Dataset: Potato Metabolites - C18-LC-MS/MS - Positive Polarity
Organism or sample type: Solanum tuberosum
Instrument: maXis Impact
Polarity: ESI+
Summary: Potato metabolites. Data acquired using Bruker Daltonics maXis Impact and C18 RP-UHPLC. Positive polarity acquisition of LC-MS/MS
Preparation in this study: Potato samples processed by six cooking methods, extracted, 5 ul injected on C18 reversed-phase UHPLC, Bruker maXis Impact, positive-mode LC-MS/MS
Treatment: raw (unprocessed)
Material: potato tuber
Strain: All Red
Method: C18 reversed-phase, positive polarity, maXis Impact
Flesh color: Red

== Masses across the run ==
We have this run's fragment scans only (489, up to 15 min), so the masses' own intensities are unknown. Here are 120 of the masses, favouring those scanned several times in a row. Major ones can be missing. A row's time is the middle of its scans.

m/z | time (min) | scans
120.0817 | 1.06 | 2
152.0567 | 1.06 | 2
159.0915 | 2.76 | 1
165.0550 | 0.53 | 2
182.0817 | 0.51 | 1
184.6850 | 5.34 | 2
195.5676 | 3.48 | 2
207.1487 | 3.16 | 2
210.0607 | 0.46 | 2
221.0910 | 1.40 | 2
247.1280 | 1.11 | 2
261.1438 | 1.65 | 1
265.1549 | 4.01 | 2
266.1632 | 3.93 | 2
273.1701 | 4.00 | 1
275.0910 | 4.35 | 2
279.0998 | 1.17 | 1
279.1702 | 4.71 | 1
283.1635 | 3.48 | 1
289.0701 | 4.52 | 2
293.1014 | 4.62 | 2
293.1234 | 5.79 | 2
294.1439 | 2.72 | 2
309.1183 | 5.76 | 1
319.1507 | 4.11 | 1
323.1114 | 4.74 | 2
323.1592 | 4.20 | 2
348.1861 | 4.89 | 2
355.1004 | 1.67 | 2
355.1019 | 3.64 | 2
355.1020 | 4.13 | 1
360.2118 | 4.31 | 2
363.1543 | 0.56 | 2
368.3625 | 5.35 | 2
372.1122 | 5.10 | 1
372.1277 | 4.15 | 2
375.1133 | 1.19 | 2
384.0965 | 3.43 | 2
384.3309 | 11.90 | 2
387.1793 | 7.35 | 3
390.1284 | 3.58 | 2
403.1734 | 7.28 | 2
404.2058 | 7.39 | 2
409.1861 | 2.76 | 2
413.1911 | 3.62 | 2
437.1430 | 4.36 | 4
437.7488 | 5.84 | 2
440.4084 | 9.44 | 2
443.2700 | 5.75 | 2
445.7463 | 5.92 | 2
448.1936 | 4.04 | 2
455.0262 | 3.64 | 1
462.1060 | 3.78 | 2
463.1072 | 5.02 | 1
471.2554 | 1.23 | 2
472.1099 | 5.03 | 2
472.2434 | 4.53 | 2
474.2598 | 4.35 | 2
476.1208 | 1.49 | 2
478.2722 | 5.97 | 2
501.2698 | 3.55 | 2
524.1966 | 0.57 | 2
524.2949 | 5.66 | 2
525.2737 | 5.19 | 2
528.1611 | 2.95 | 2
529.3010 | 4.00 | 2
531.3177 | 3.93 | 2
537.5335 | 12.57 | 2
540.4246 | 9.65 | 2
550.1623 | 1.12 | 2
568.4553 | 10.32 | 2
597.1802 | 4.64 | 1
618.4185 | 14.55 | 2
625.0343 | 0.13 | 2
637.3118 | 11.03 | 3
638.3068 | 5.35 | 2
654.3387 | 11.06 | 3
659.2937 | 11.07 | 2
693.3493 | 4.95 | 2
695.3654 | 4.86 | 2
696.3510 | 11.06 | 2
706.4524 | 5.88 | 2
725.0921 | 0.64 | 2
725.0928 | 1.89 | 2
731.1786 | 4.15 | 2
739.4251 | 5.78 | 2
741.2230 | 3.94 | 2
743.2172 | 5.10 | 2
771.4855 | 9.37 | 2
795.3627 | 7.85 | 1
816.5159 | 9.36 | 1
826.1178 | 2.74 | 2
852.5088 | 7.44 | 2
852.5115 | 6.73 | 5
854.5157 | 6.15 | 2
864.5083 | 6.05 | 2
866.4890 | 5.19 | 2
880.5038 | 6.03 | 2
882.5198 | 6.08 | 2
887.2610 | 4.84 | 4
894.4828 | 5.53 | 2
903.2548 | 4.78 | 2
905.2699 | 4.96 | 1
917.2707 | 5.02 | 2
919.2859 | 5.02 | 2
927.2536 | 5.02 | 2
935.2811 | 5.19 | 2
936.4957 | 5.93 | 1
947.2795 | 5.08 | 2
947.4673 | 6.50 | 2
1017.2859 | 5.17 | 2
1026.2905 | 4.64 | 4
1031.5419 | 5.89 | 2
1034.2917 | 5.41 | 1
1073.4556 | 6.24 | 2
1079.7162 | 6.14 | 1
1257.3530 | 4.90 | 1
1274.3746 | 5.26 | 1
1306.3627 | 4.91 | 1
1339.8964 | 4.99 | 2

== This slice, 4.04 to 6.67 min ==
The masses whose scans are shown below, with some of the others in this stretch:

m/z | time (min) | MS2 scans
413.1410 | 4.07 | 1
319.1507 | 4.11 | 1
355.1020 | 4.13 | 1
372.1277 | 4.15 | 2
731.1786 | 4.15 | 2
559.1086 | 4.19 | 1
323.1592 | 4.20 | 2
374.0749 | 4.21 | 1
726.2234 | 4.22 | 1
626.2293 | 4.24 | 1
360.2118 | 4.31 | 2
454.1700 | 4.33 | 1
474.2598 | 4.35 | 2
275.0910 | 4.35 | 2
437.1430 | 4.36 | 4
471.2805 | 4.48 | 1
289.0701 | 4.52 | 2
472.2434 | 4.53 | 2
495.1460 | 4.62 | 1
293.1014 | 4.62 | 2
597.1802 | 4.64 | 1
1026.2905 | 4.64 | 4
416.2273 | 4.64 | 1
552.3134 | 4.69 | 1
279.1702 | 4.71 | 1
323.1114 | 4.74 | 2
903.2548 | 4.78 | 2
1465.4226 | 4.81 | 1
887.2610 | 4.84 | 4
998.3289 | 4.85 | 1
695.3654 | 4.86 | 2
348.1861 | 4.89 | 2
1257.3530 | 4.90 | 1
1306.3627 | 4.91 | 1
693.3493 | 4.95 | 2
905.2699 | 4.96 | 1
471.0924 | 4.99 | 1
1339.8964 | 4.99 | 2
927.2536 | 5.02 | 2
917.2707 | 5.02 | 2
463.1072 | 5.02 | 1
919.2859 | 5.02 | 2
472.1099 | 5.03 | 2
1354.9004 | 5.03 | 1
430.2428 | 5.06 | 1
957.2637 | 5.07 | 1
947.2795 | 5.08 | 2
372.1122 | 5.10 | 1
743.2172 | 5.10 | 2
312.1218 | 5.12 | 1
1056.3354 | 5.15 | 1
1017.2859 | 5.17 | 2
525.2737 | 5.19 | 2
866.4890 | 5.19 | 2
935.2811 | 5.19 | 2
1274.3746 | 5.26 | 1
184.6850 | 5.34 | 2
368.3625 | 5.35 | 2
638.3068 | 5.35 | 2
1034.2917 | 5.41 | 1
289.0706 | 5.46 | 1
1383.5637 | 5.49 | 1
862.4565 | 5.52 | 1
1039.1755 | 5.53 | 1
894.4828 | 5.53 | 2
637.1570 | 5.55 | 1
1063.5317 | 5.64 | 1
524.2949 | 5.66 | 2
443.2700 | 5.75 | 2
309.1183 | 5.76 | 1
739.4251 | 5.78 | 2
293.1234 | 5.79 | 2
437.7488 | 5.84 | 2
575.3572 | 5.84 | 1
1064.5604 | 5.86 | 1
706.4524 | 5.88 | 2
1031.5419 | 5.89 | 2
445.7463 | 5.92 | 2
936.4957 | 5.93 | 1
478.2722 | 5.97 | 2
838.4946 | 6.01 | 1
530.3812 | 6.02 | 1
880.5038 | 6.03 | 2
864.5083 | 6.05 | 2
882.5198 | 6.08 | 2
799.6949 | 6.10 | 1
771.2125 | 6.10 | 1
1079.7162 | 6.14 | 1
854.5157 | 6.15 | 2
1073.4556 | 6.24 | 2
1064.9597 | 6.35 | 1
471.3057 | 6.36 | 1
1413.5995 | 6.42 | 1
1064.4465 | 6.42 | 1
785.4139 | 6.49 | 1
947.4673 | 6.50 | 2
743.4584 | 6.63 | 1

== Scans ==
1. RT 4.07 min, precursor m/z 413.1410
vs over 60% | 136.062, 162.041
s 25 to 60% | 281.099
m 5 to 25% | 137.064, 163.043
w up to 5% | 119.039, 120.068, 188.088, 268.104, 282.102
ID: Formula C15H20N6O8, ion [M+H]+. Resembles N6-Threonylcarbamoyladenosine (CC(O)C(NC(=O)Nc1ncnc2c1ncn2C1OC(CO)C(O)C1O)C(=O)O) but not peak for peak; possibly an isomer.
Fragment ions: 281.099 = C10H13N6O4+ (loss of C5H8O4); 162.041 = C6H4N5O+; 136.062 = C5H6N5+

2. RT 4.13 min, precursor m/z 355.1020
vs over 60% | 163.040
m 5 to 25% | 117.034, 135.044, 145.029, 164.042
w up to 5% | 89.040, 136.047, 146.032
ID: [M+H]+ of Chlorogenic Acid (C16H18O9); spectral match. O=C(C=Cc1ccc(O)c(O)c1)OC1CC(O)(C(=O)O)CC(O)C1O The spectrum does not separate it from Cryptochlorogenic acid (O=C(C=Cc1ccc(O)c(O)c1)OC1C(O)CC(O)(C(=O)O)CC1O). Compound class: Organooxygen compounds.
Fragment ions: 163.040 = C9H7O3+ (loss of C7H12O6); 145.029 = C9H5O2+; 135.044 = C8H7O2+; 117.034 = C8H5O+

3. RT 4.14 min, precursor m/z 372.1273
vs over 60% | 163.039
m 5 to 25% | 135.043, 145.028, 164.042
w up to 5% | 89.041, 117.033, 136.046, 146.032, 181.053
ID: Comes out with scan 2, and the two masses fit one molecule, C16H18O9, as [M+H]+ there and [M+NH4]+ here. That would make the ion C16H22NO9+.
Fragment ions: 163.039 = C9H7O3+; 145.028 = C9H5O2+; 135.043 = C8H7O2+
Chance of each structure for C16H18O9 [M+NH4]+: Chlorogenic Acid, O=C(C=Cc1ccc(O)c(O)c1)OC1CC(O)(C(=O)O)CC(O)C1O 0.10; other 0.90

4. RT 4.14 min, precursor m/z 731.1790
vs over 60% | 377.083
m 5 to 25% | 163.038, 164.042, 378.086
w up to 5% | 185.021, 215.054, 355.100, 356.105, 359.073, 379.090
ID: Comes out with scan 2, and together they fit one molecule, C16H18O9, as [M+H]+ there and [2M+Na]+ here. That would make the ion C32H36NaO18+.
Fragment ions: 163.038 = C9H7O3+

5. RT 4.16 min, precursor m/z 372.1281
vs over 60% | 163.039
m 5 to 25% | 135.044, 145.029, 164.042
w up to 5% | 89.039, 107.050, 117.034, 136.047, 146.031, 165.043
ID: Appears at about the same time as scan 2, and together they fit one molecule, C16H18O9, as [M+H]+ there and [M+NH4]+ here. That would make the ion C16H22NO9+.
Fragment ions: 163.039 = C9H7O3+; 145.029 = C9H5O2+; 135.044 = C8H7O2+
Chance of each structure for C16H18O9 [M+NH4]+: Chlorogenic Acid, O=C(C=Cc1ccc(O)c(O)c1)OC1CC(O)(C(=O)O)CC(O)C1O 0.10; other 0.90

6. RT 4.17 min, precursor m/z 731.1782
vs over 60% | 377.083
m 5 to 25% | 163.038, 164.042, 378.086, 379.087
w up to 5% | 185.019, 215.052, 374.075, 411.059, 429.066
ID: Appears at about the same time as scan 2, and the two masses fit one molecule, C16H18O9, as [M+H]+ there and [2M+Na]+ here. That would make the ion C32H36NaO18+.
Fragment ions: 215.052 = C7H12NaO6+; 163.038 = C9H7O3+

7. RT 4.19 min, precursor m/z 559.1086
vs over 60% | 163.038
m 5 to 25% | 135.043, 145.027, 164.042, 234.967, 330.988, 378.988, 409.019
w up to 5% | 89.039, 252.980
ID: Best ion formula, uncertain: C26H23O14+. (p = 0.53).
Fragment ions: 163.038 = C9H7O3+; 145.027 = C9H5O2+; 135.043 = C8H7O2+; 89.039 = C7H5+

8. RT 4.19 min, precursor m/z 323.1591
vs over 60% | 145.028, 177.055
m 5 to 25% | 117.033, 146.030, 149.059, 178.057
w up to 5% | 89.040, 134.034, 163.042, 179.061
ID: Likely formula C16H22N2O5 ([M+H]+, ion C16H23N2O5+). (p = 0.98). Likely class: Cinnamic acids and derivatives.
Fragment ions: 177.055 = C10H9O3+ (loss of C6H14N2O2); 149.059 = C9H9O2+ (loss of C7H14N2O3); 145.028 = C9H5O2+ (loss of C7H18N2O3); 117.033 = C8H5O+
Chance of each structure for C16H22N2O5 [M+H]+: Feruloyl lysine, COc1cc(C=CC(=O)NCCCCC(N)C(=O)O)ccc1O (in silico) 0.12; COc1cc(C=CC(=O)NC(CCCCN)C(=O)O)ccc1O (in silico) 0.03; other 0.85

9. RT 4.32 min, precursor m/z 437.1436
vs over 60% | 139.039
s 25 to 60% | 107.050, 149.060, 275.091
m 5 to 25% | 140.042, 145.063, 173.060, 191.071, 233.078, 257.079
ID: C21H24O10, [M+H]+, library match (level 2). SMILES OCC1OC(Oc2cc(O)c3c(c2)OC(c2ccc(O)cc2)C(O)C3)C(O)C(O)C1O Regioisomers cannot be ruled out by MS2. (Flavonoids).
Fragment ions: 275.091 = C15H15O5+ (loss of C6H10O5); 257.079 = C15H13O4+ (loss of C6H12O6); 191.071 = C11H11O3+; 173.060 = C11H9O2+; 149.060 = C9H9O2+; 145.063 = C10H9O+; 139.039 = C7H7O3+; 107.050 = C7H7O+

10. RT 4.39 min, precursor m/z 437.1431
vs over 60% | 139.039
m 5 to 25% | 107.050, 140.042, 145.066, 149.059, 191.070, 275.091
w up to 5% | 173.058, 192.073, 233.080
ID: C21H24O10, [M+H]+, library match (level 2). SMILES OCC1OC(Oc2cc(O)c3c(c2)OC(c2ccc(O)cc2)C(O)C3)C(O)C(O)C1O Stereochemistry is not determined. Class: Phenylpropanoids and polyketides / Flavonoids.
Fragment ions: 275.091 = C15H15O5+ (loss of C6H10O5); 233.080 = C13H13O4+; 191.070 = C11H11O3+; 173.058 = C11H9O2+; 149.059 = C9H9O2+; 139.039 = C7H7O3+; 107.050 = C7H7O+

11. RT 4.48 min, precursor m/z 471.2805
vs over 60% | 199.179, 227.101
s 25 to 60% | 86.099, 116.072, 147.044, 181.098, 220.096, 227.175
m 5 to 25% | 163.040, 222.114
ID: Likely formula C22H38N4O7 ([M+H]+, ion C22H39N4O7+). (p = 0.92).
Fragment ions: 227.175 = C12H23N2O2+; 227.101 = C10H15N2O4+; 222.114 = C12H16NO3+; 220.096 = C12H14NO3+; 199.179 = C11H23N2O+; 163.040 = C9H7O3+; 147.044 = C9H7O2+
Chance of each structure for C22H38N4O7 [M+H]+: CC(C)CC(N)C(=O)NC(CC(C)C)C(=O)NC(CCC(=O)O)C(=O)N1CCCC1C(=O)O (in silico) 0.04; CCC(C)C(NC(=O)C(N)CC(C)C)C(=O)NC(CCC(=O)O)C(=O)N1CCCC1C(=O)O (in silico) 0.04; CCC(C)C(N)C(=O)NC(CC(C)C)C(=O)NC(CCC(=O)O)C(=O)N1CCCC1C(=O)O (in silico) 0.03; other 0.89

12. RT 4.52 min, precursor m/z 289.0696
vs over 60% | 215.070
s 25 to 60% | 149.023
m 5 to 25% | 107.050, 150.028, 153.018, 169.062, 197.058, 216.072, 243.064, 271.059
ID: Ion formula C15H13O6+; adduct and structure open. This ion alone may not settle the call. (p = 0.93).
Fragment ions: 271.059 = C15H11O5+ (loss of H2O); 243.064 = C14H11O4+ (loss of CH2O2); 215.070 = C13H11O3+ (loss of C2H2O3); 153.018 = C7H5O4+ (loss of C8H8O2); 149.023 = C8H5O3+ (loss of C7H8O3); 107.050 = C7H7O+ (loss of C8H6O5)

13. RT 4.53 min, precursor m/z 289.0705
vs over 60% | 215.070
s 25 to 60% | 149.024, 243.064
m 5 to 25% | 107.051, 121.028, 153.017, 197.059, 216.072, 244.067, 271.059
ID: Ion formula C15H13O6+; adduct and structure open. (p = 1.00).
Fragment ions: 271.059 = C15H11O5+ (loss of H2O); 243.064 = C14H11O4+ (loss of CH2O2); 215.070 = C13H11O3+ (loss of C2H2O3); 197.059 = C13H9O2+ (loss of C2H4O4); 153.017 = C7H5O4+ (loss of C8H8O2); 149.024 = C8H5O3+ (loss of C7H8O3); 121.028 = C7H5O2+ (loss of C8H8O4)

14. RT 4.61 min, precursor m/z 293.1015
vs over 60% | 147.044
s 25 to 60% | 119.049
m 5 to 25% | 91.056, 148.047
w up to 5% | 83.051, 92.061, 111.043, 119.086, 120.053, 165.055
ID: Ion formula C15H17O6+; adduct and structure open. (p = 0.99). Likely class: Cinnamic acids and derivatives.
Fragment ions: 147.044 = C9H7O2+ (loss of C6H10O4); 119.049 = C8H7O+ (loss of C7H10O5)

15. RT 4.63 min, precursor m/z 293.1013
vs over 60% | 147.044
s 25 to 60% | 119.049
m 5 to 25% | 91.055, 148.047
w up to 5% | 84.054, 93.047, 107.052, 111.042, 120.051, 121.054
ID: Ion formula C15H17O6+; adduct and structure open. (p = 0.99). Likely class: Cinnamic acids and derivatives.
Fragment ions: 147.044 = C9H7O2+ (loss of C6H10O4); 119.049 = C8H7O+ (loss of C7H10O5); 91.055 = C7H7+

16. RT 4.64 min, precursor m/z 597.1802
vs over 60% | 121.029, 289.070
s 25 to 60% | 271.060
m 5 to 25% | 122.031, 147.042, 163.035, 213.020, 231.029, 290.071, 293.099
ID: Ion formula C27H33O15+; adduct and structure open. (p = 0.94).
Fragment ions: 293.099 = C15H17O6+; 289.070 = C15H13O6+; 271.060 = C15H11O5+; 231.029 = C12H7O5+; 121.029 = C7H5O2+

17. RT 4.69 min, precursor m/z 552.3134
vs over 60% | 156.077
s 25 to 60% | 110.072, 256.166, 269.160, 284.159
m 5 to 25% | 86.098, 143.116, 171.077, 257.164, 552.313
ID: Likely formula C25H41N7O7 ([M+H]+, ion C25H42N7O7+). (p = 0.94).
Fragment ions: 552.313 = C25H42N7O7+ (precursor); 257.164 = C16H21N2O+; 256.166 = C12H22N3O3+; 171.077 = C7H11N2O3+; 156.077 = C6H10N3O2+; 110.072 = C5H8N3+

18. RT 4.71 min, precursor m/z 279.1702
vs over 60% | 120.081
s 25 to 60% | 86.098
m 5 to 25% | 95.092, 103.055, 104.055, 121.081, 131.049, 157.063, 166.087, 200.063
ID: Likely formula C15H22N2O3 ([M+H]+, ion C15H23N2O3+). (p = 0.96). Likely class: Carboxylic acids and derivatives.
Fragment ions: 131.049 = C9H7O+ (loss of C6H16N2O2); 120.081 = C8H10N+ (loss of C7H13NO3); 103.055 = C8H7+ (loss of C7H16N2O3)

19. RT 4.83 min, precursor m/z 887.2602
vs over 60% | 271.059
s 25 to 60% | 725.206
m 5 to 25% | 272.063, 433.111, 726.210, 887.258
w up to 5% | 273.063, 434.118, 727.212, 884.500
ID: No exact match. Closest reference: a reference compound, COc1cc(-c2[o+]c3cccc(OC4OC(CO)C(O)C(O)C4O)c3cc2OC2OC(COC3OC(C)C(OC(=O)C=Cc4ccc(O)cc4)C(O)C3O)C(O)C(O)C2O)cc(O)c1O ([M]+ 917.2710), shifted by -30.0106 (-CH2O). Ion formula C42H47O21+.
Fragment ions: 887.258 = C42H47O21+ (precursor); 725.206 = C36H37O16+ (loss of C6H10O5); 433.111 = C21H21O10+; 271.059 = C15H11O5+

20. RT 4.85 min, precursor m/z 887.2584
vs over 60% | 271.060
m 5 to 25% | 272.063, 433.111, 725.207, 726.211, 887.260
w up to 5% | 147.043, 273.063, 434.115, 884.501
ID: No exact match. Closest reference: a known compound, COc1cc(-c2[o+]c3cccc(OC4OC(CO)C(O)C(O)C4O)c3cc2OC2OC(COC3OC(C)C(OC(=O)C=Cc4ccc(O)cc4)C(O)C3O)C(O)C(O)C2O)cc(O)c1O ([M]+ 917.2710), shifted by -30.0106 (-CH2O). Ion formula C42H47O21+.
Fragment ions: 887.260 = C42H47O21+ (precursor); 725.207 = C36H37O16+ (loss of C6H10O5); 433.111 = C21H21O10+; 271.060 = C15H11O5+; 147.043 = C9H7O2+

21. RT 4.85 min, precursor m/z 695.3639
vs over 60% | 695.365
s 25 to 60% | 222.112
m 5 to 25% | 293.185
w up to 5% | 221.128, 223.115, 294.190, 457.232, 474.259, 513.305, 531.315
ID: Likely formula C37H50N4O9 ([M+H]+, ion C37H51N4O9+). (p = 0.99). Likely class: Phenols.
Fragment ions: 695.365 = C37H51N4O9+ (precursor); 474.259 = C25H36N3O6+; 293.185 = C16H25N2O3+; 222.112 = C12H16NO3+; 221.128 = C12H17N2O2+
Chance of each structure for C37H50N4O9 [M+H]+: NCCCN(CCCCN(CCCNC(=O)CCc1ccc(O)c(O)c1)C(=O)CCc1ccc(O)c(O)c1)C(=O)CCc1ccc(O)c(O)c1 0.19; O=C(CCc1ccc(O)c(O)c1)NCCCNCCCCN(CCCNC(=O)CCc1ccc(O)c(O)c1)C(=O)CCc1ccc(O)c(O)c1 (in silico) 0.19; other 0.62

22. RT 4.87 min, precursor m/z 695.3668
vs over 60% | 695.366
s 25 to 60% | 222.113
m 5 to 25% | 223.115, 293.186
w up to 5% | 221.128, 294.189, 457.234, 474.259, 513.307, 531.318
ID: Likely formula C37H50N4O9 ([M+H]+, ion C37H51N4O9+). (p = 0.99). Likely class: Phenols.
Fragment ions: 695.366 = C37H51N4O9+ (precursor); 474.259 = C25H36N3O6+; 293.186 = C16H25N2O3+; 222.113 = C12H16NO3+; 221.128 = C12H17N2O2+
Chance of each structure for C37H50N4O9 [M+H]+: NCCCN(CCCCN(CCCNC(=O)CCc1ccc(O)c(O)c1)C(=O)CCc1ccc(O)c(O)c1)C(=O)CCc1ccc(O)c(O)c1 0.19; O=C(CCc1ccc(O)c(O)c1)NCCCNCCCCN(CCCNC(=O)CCc1ccc(O)c(O)c1)C(=O)CCc1ccc(O)c(O)c1 (in silico) 0.19; other 0.62

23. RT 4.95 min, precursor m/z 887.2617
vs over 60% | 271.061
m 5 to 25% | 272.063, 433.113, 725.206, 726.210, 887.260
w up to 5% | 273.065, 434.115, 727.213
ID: Likely formula C42H47O21 ([M]+, ion C42H47O21+). (p = 0.92).
Fragment ions: 887.260 = C42H47O21+ (precursor); 725.206 = C36H37O16+ (loss of C6H10O5); 433.113 = C21H21O10+; 271.061 = C15H11O5+
Chance of each structure for C42H47O21 [M]+: Pelargonidin 3-(4'''-p-coumarylrutinoside)-5-glucoside, CC1OC(OCC2OC(Oc3cc4c(OC5OC(CO)C(O)C(O)C5O)cc(O)cc4[o+]c3-c3ccc(O)cc3)C(O)C(O)C2O)C(O)C(O)C1OC(=O)C=Cc1ccc(O)cc1 0.46; other 0.54

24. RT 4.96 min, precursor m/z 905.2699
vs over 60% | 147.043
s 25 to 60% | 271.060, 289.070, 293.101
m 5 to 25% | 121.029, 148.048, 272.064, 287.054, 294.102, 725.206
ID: Likely formula C42H48O22 ([M+H]+, ion C42H49O22+). (p = 0.90).
Fragment ions: 725.206 = C36H37O16+ (loss of C6H12O6); 293.101 = C15H17O6+; 289.070 = C15H13O6+; 287.054 = C15H11O6+; 271.060 = C15H11O5+; 147.043 = C9H7O2+; 121.029 = C7H5O2+
Chance of each structure for C42H48O22 [M+H]+: CC1OC(OCC2OC(OC3=C(c4ccc(O)c(O)c4)OC4=CC(O)C=C(OC5OC(CO)C(O)C(O)C5O)C4=C3)C(O)C(O)C2O)C(O)C(O)C1OC(=O)C=Cc1ccc(O)cc1 (in silico) 0.13; other 0.87

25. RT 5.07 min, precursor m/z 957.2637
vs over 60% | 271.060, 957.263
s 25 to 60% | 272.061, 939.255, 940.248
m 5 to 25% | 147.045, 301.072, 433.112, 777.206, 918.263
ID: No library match. No confident formula. Precursor loses H2O to 939.255, C6H12O6 to 777.206.

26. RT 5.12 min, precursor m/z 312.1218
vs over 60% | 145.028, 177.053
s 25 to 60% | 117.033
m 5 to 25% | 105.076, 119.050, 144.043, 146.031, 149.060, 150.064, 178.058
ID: Ion formula C18H18NO4+; adduct and structure open. (p = 1.00).
Fragment ions: 177.053 = C10H9O3+ (loss of C8H9NO); 149.060 = C9H9O2+ (loss of C9H9NO2); 145.028 = C9H5O2+ (loss of C9H13NO2); 119.050 = C8H7O+ (loss of C10H11NO3); 117.033 = C8H5O+ (loss of C10H13NO3)

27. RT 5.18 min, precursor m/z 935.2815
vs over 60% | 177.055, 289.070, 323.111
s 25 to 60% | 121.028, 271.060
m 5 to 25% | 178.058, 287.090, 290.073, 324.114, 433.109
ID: Likely formula C43H50O23 ([M+H]+, ion C43H51O23+). (p = 0.90).
Fragment ions: 323.111 = C16H19O7+; 289.070 = C15H13O6+; 287.090 = C16H15O5+; 271.060 = C15H11O5+; 177.055 = C10H9O3+; 121.028 = C7H5O2+
Chance of each structure for C43H50O23 [M+H]+: COc1cc(C=CC(=O)OC2C(C)OC(OCC3OC(OC4=C(c5ccc(O)c(O)c5)OC5=CC(O)C=C(OC6OC(CO)C(O)C(O)C6O)C5=C4)C(O)C(O)C3O)C(O)C2O)ccc1O (in silico) 0.16; other 0.84

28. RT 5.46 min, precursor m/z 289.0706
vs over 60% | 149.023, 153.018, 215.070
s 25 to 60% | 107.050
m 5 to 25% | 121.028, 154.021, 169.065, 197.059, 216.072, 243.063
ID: Putatively Dihydrokaempferol (C15H12O6, [M+H]+): O=C1c2c(O)cc(O)cc2OC(c2ccc(O)cc2)C1O Could also be O=C1C(O)c2c(O)cc(O)cc2OC1c1ccc(O)cc1.
Fragment ions: 215.070 = C13H11O3+ (loss of C2H2O3); 197.059 = C13H9O2+ (loss of C2H4O4); 169.065 = C12H9O+ (loss of C3H4O5); 153.018 = C7H5O4+ (loss of C8H8O2); 149.023 = C8H5O3+ (loss of C7H8O3); 121.028 = C7H5O2+ (loss of C8H8O4); 107.050 = C7H7O+ (loss of C8H6O5)

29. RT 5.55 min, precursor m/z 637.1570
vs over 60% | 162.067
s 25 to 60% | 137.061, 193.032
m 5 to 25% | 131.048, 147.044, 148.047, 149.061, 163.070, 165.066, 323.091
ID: Level 4: C28H22F2N8O8 | [M+H]+.
Fragment ions: 149.061 = C6H10FO3+; 147.044 = C9H7O2+

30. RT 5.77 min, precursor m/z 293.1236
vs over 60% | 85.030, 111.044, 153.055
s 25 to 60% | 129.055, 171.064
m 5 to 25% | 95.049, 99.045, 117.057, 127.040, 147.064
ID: Ion formula C12H21O8+; adduct and structure open. (p = 1.00).
Fragment ions: 171.064 = C8H11O4+ (loss of C4H10O4); 153.055 = C8H9O3+; 147.064 = C6H11O4+ (loss of C6H10O4); 129.055 = C6H9O3+ (loss of C6H12O5); 127.040 = C6H7O3+ (loss of C6H14O5); 111.044 = C6H7O2+ (loss of C6H14O6); 95.049 = C6H7O+ (loss of C6H14O7)

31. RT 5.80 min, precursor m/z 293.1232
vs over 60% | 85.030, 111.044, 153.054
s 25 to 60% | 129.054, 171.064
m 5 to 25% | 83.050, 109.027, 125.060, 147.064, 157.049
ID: Ion formula C12H21O8+; adduct and structure open. (p = 1.00).
Fragment ions: 171.064 = C8H11O4+ (loss of C4H10O4); 157.049 = C7H9O4+ (loss of C5H12O4); 153.054 = C8H9O3+; 129.054 = C6H9O3+ (loss of C6H12O5); 125.060 = C7H9O2+ (loss of C5H12O6); 111.044 = C6H7O2+ (loss of C6H14O6); 109.027 = C6H5O2+; 83.050 = C5H7O+

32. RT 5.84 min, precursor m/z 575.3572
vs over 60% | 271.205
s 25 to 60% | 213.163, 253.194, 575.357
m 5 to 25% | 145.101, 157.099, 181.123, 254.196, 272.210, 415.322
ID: Ion formula C33H51O8+; adduct and structure open. (p = 0.93).
Fragment ions: 575.357 = C33H51O8+ (precursor); 415.322 = C27H43O3+ (loss of C6H8O5); 271.205 = C19H27O+; 253.194 = C19H25+; 213.163 = C16H21+; 181.123 = C11H17O2+; 145.101 = C11H13+

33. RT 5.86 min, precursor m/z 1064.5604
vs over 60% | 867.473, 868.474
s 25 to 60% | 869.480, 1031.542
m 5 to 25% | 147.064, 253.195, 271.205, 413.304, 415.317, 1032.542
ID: Ion formula C51H86NO22+; adduct and structure open. (p = 0.99). Likely class: Steroids and steroid derivatives.
Fragment ions: 1032.542 = C50H82NO21+ (loss of CH4O); 415.317 = C27H43O3+; 413.304 = C27H41O3+; 271.205 = C19H27O+; 253.195 = C19H25+; 147.064 = C6H11O4+

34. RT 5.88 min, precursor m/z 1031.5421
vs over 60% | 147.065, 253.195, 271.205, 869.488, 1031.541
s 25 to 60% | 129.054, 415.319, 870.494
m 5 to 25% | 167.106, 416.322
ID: Ion formula C51H83O21+; adduct and structure open. (p = 1.00). Likely class: Steroids and steroid derivatives.
Fragment ions: 1031.541 = C51H83O21+ (precursor); 870.494 = C45H74O16+•; 869.488 = C45H73O16+ (loss of C6H10O5); 415.319 = C27H43O3+; 271.205 = C19H27O+; 253.195 = C19H25+; 167.106 = C10H15O2+; 147.065 = C6H11O4+; 129.054 = C6H9O3+

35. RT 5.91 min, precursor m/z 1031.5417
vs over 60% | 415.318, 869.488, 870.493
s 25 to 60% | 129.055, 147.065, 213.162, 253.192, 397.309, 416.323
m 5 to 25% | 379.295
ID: Ion formula C51H83O21+; adduct and structure open. (p = 1.00). Likely class: Steroids and steroid derivatives.
Fragment ions: 870.493 = C45H74O16+•; 869.488 = C45H73O16+ (loss of C6H10O5); 415.318 = C27H43O3+; 397.309 = C27H41O2+; 147.065 = C6H11O4+; 129.055 = C6H9O3+

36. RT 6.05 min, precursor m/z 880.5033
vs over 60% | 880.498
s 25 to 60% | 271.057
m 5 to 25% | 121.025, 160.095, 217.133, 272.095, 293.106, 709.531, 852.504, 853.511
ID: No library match. No confident formula. Precursor loses CO to 852.504.

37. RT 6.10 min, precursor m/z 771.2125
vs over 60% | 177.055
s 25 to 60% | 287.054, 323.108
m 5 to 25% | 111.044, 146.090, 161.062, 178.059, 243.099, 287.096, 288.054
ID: Ion formula C37H39O18+; adduct and structure open. (p = 0.98). Likely class: Flavonoids.
Fragment ions: 323.108 = C23H15O2+; 287.096 = C9H19O10+; 287.054 = C15H11O6+; 177.055 = C10H9O3+; 111.044 = C6H7O2+

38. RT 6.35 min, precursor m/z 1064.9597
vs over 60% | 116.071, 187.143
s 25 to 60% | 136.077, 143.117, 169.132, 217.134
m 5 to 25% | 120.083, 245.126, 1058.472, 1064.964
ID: Best ion formula, uncertain: C69H126NO6+. Much of the strong signal is not assigned to this ion.

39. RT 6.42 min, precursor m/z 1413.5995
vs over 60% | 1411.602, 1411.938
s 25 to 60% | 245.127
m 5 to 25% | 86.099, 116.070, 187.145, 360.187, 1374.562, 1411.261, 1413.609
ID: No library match. No confident formula. Small ions: 116.070 C5H10NO2+.

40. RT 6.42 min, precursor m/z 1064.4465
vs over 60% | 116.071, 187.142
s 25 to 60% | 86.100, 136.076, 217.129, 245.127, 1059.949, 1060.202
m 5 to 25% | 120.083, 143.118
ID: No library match. No confident formula. Small ions: 116.071 C5H10NO2+.

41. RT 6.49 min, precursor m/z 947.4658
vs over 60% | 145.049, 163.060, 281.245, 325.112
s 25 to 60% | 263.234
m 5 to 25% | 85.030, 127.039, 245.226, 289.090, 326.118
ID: Ion formula C42H75O23+; adduct and structure open. (p = 0.98).
Fragment ions: 325.112 = C12H21O10+; 289.090 = C12H17O8+; 281.245 = C18H33O2+; 245.226 = C18H29+; 163.060 = C6H11O5+; 145.049 = C6H9O4+; 127.039 = C6H7O3+

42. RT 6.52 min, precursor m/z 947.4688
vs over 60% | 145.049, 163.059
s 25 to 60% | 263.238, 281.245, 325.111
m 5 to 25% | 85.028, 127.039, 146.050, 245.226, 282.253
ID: Likely formula C42H74O23 ([M+H]+, ion C42H75O23+). (p = 0.92).
Fragment ions: 325.111 = C12H21O10+; 281.245 = C18H33O2+; 263.238 = C18H31O+; 245.226 = C18H29+; 163.059 = C6H11O5+; 145.049 = C6H9O4+; 127.039 = C6H7O3+; 85.028 = C4H5O2+
Chance of each structure for C42H74O23 [M+H]+: CC(CCCCCCC=CCCCCCCCC(=O)OC1OC(CO)C(O)C(O)C1OC1OC(CO)C(O)C(O)C1O)OC1OC(CO)C(O)C(O)C1OC1OC(CO)C(O)C(O)C1O 0.19; other 0.81

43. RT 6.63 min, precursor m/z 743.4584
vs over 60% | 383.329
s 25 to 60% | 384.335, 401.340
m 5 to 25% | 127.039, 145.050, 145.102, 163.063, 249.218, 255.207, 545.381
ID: Ion formula C39H67O13+; adduct and structure open. (p = 0.97).
Fragment ions: 545.381 = C33H53O6+ (loss of C6H14O7); 401.340 = C27H45O2+; 383.329 = C27H43O+; 145.102 = C11H13+; 145.050 = C6H9O4+; 127.039 = C6H7O3+

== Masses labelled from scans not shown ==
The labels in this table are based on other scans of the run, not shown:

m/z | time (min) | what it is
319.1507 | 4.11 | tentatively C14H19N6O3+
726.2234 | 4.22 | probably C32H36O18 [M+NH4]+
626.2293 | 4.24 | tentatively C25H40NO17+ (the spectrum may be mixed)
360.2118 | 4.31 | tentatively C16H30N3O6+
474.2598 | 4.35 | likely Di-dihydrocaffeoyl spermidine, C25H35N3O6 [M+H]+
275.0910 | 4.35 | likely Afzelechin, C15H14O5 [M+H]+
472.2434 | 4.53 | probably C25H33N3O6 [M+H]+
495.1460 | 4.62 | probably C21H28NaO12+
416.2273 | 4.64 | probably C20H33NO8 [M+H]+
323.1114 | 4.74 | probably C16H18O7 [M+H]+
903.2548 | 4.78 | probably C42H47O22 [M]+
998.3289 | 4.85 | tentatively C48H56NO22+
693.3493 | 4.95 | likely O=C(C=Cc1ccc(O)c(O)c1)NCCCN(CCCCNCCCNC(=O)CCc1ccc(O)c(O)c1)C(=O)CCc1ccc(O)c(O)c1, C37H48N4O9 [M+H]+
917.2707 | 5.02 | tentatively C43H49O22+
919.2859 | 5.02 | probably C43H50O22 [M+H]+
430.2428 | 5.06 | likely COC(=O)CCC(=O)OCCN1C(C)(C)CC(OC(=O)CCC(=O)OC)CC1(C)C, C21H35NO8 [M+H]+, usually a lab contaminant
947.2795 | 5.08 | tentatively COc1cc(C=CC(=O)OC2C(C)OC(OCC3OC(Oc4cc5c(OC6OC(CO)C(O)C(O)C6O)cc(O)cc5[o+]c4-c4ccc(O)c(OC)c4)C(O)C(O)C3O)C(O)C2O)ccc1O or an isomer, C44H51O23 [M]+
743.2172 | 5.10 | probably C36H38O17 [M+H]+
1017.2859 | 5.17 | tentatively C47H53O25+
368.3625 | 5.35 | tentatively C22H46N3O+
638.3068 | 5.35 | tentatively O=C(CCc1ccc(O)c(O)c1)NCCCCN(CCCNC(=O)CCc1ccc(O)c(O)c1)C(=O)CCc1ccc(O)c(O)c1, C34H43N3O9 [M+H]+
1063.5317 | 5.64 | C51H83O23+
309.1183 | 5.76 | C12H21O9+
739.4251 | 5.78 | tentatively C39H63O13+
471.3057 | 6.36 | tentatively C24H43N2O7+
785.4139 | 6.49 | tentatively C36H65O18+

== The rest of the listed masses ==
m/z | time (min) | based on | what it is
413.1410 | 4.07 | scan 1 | tentatively N6-Threonylcarbamoyladenosine or an isomer, C15H20N6O8 [M+H]+
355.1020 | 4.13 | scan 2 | putatively Chlorogenic Acid or an isomer, C16H18O9 [M+H]+
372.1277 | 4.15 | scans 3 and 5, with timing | probably [M+NH4]+ of the molecule that gives 355.1020 (putatively Chlorogenic Acid or an isomer)
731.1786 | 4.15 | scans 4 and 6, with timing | probably [2M+Na]+ of the molecule that gives 355.1020 (putatively Chlorogenic Acid or an isomer)
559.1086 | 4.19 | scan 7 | tentatively C26H23O14+
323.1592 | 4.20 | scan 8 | probably C16H22N2O5 [M+H]+
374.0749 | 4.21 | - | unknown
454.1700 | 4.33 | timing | probably [M+NH4]+ of the molecule that gives 437.1430 (C21H24O10)
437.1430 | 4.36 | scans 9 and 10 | putatively OCC1OC(Oc2cc(O)c3c(c2)OC(c2ccc(O)cc2)C(O)C3)C(O)C(O)C1O or an isomer, C21H24O10 [M+H]+
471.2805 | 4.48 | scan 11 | probably C22H38N4O7 [M+H]+
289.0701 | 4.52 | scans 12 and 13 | probably C15H13O6+
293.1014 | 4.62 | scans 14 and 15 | C15H17O6+
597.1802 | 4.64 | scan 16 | C27H33O15+
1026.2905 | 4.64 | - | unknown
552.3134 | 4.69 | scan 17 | probably C25H41N7O7 [M+H]+
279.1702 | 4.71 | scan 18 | probably C15H22N2O3 [M+H]+
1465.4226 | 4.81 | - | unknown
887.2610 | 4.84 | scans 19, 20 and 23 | probably C42H47O21 [M]+
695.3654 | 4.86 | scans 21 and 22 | probably C37H50N4O9 [M+H]+
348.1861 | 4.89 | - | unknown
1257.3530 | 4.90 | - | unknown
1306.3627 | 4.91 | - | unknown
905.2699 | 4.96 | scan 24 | probably C42H48O22 [M+H]+
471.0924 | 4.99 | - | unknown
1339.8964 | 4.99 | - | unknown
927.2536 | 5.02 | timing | probably [M+Na]+ of the molecule that gives 905.2699 (C42H48O22)
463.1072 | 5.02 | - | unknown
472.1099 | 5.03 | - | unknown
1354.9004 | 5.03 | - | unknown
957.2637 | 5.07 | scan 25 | unknown
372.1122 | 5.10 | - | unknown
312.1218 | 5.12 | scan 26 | C18H18NO4+
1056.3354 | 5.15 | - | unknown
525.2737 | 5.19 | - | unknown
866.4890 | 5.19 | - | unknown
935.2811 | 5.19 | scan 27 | probably C43H50O23 [M+H]+
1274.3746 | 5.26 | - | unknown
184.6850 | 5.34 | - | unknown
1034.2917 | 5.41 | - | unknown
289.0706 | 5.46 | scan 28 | putatively Dihydrokaempferol or an isomer, C15H12O6 [M+H]+
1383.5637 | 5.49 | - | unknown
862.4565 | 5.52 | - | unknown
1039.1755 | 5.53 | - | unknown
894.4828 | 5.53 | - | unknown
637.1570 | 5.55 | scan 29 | probably C28H22F2N8O8 [M+H]+
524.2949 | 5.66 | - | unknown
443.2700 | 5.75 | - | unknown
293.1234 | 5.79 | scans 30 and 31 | C12H21O8+
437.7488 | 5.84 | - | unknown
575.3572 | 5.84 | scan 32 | C33H51O8+
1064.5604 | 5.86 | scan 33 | C51H86NO22+
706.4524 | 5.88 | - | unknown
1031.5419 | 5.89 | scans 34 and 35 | C51H83O21+
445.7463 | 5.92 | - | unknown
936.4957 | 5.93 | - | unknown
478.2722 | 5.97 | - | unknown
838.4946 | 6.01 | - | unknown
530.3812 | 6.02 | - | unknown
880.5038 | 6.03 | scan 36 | unknown
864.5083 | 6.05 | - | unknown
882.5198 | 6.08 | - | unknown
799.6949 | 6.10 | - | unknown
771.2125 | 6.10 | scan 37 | C37H39O18+
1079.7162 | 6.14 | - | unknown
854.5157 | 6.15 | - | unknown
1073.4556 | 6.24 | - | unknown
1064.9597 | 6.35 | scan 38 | tentatively C69H126NO6+ (the spectrum may be mixed)
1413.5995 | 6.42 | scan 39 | unknown
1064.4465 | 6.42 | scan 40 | unknown
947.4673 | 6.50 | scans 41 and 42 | probably C42H74O23 [M+H]+
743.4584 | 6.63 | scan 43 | C39H67O13+

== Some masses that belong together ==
- At 4.13 min, 3 masses probably come from one molecule, putatively Chlorogenic Acid or an isomer (C16H18O9): 355.1020 [M+H]+, 372.1277 [M+NH4]+ and 731.1786 [2M+Na]+.
- At 4.36 min, 2 masses probably come from one molecule, putatively OCC1OC(Oc2cc(O)c3c(c2)OC(c2ccc(O)cc2)C(O)C3)C(O)C(O)C1O or an isomer (C21H24O10): 437.1430 [M+H]+ and 454.1700 [M+NH4]+.
- At 4.96 min, 2 masses probably come from one molecule, C42H48O22: 905.2699 [M+H]+ and 927.2536 [M+Na]+.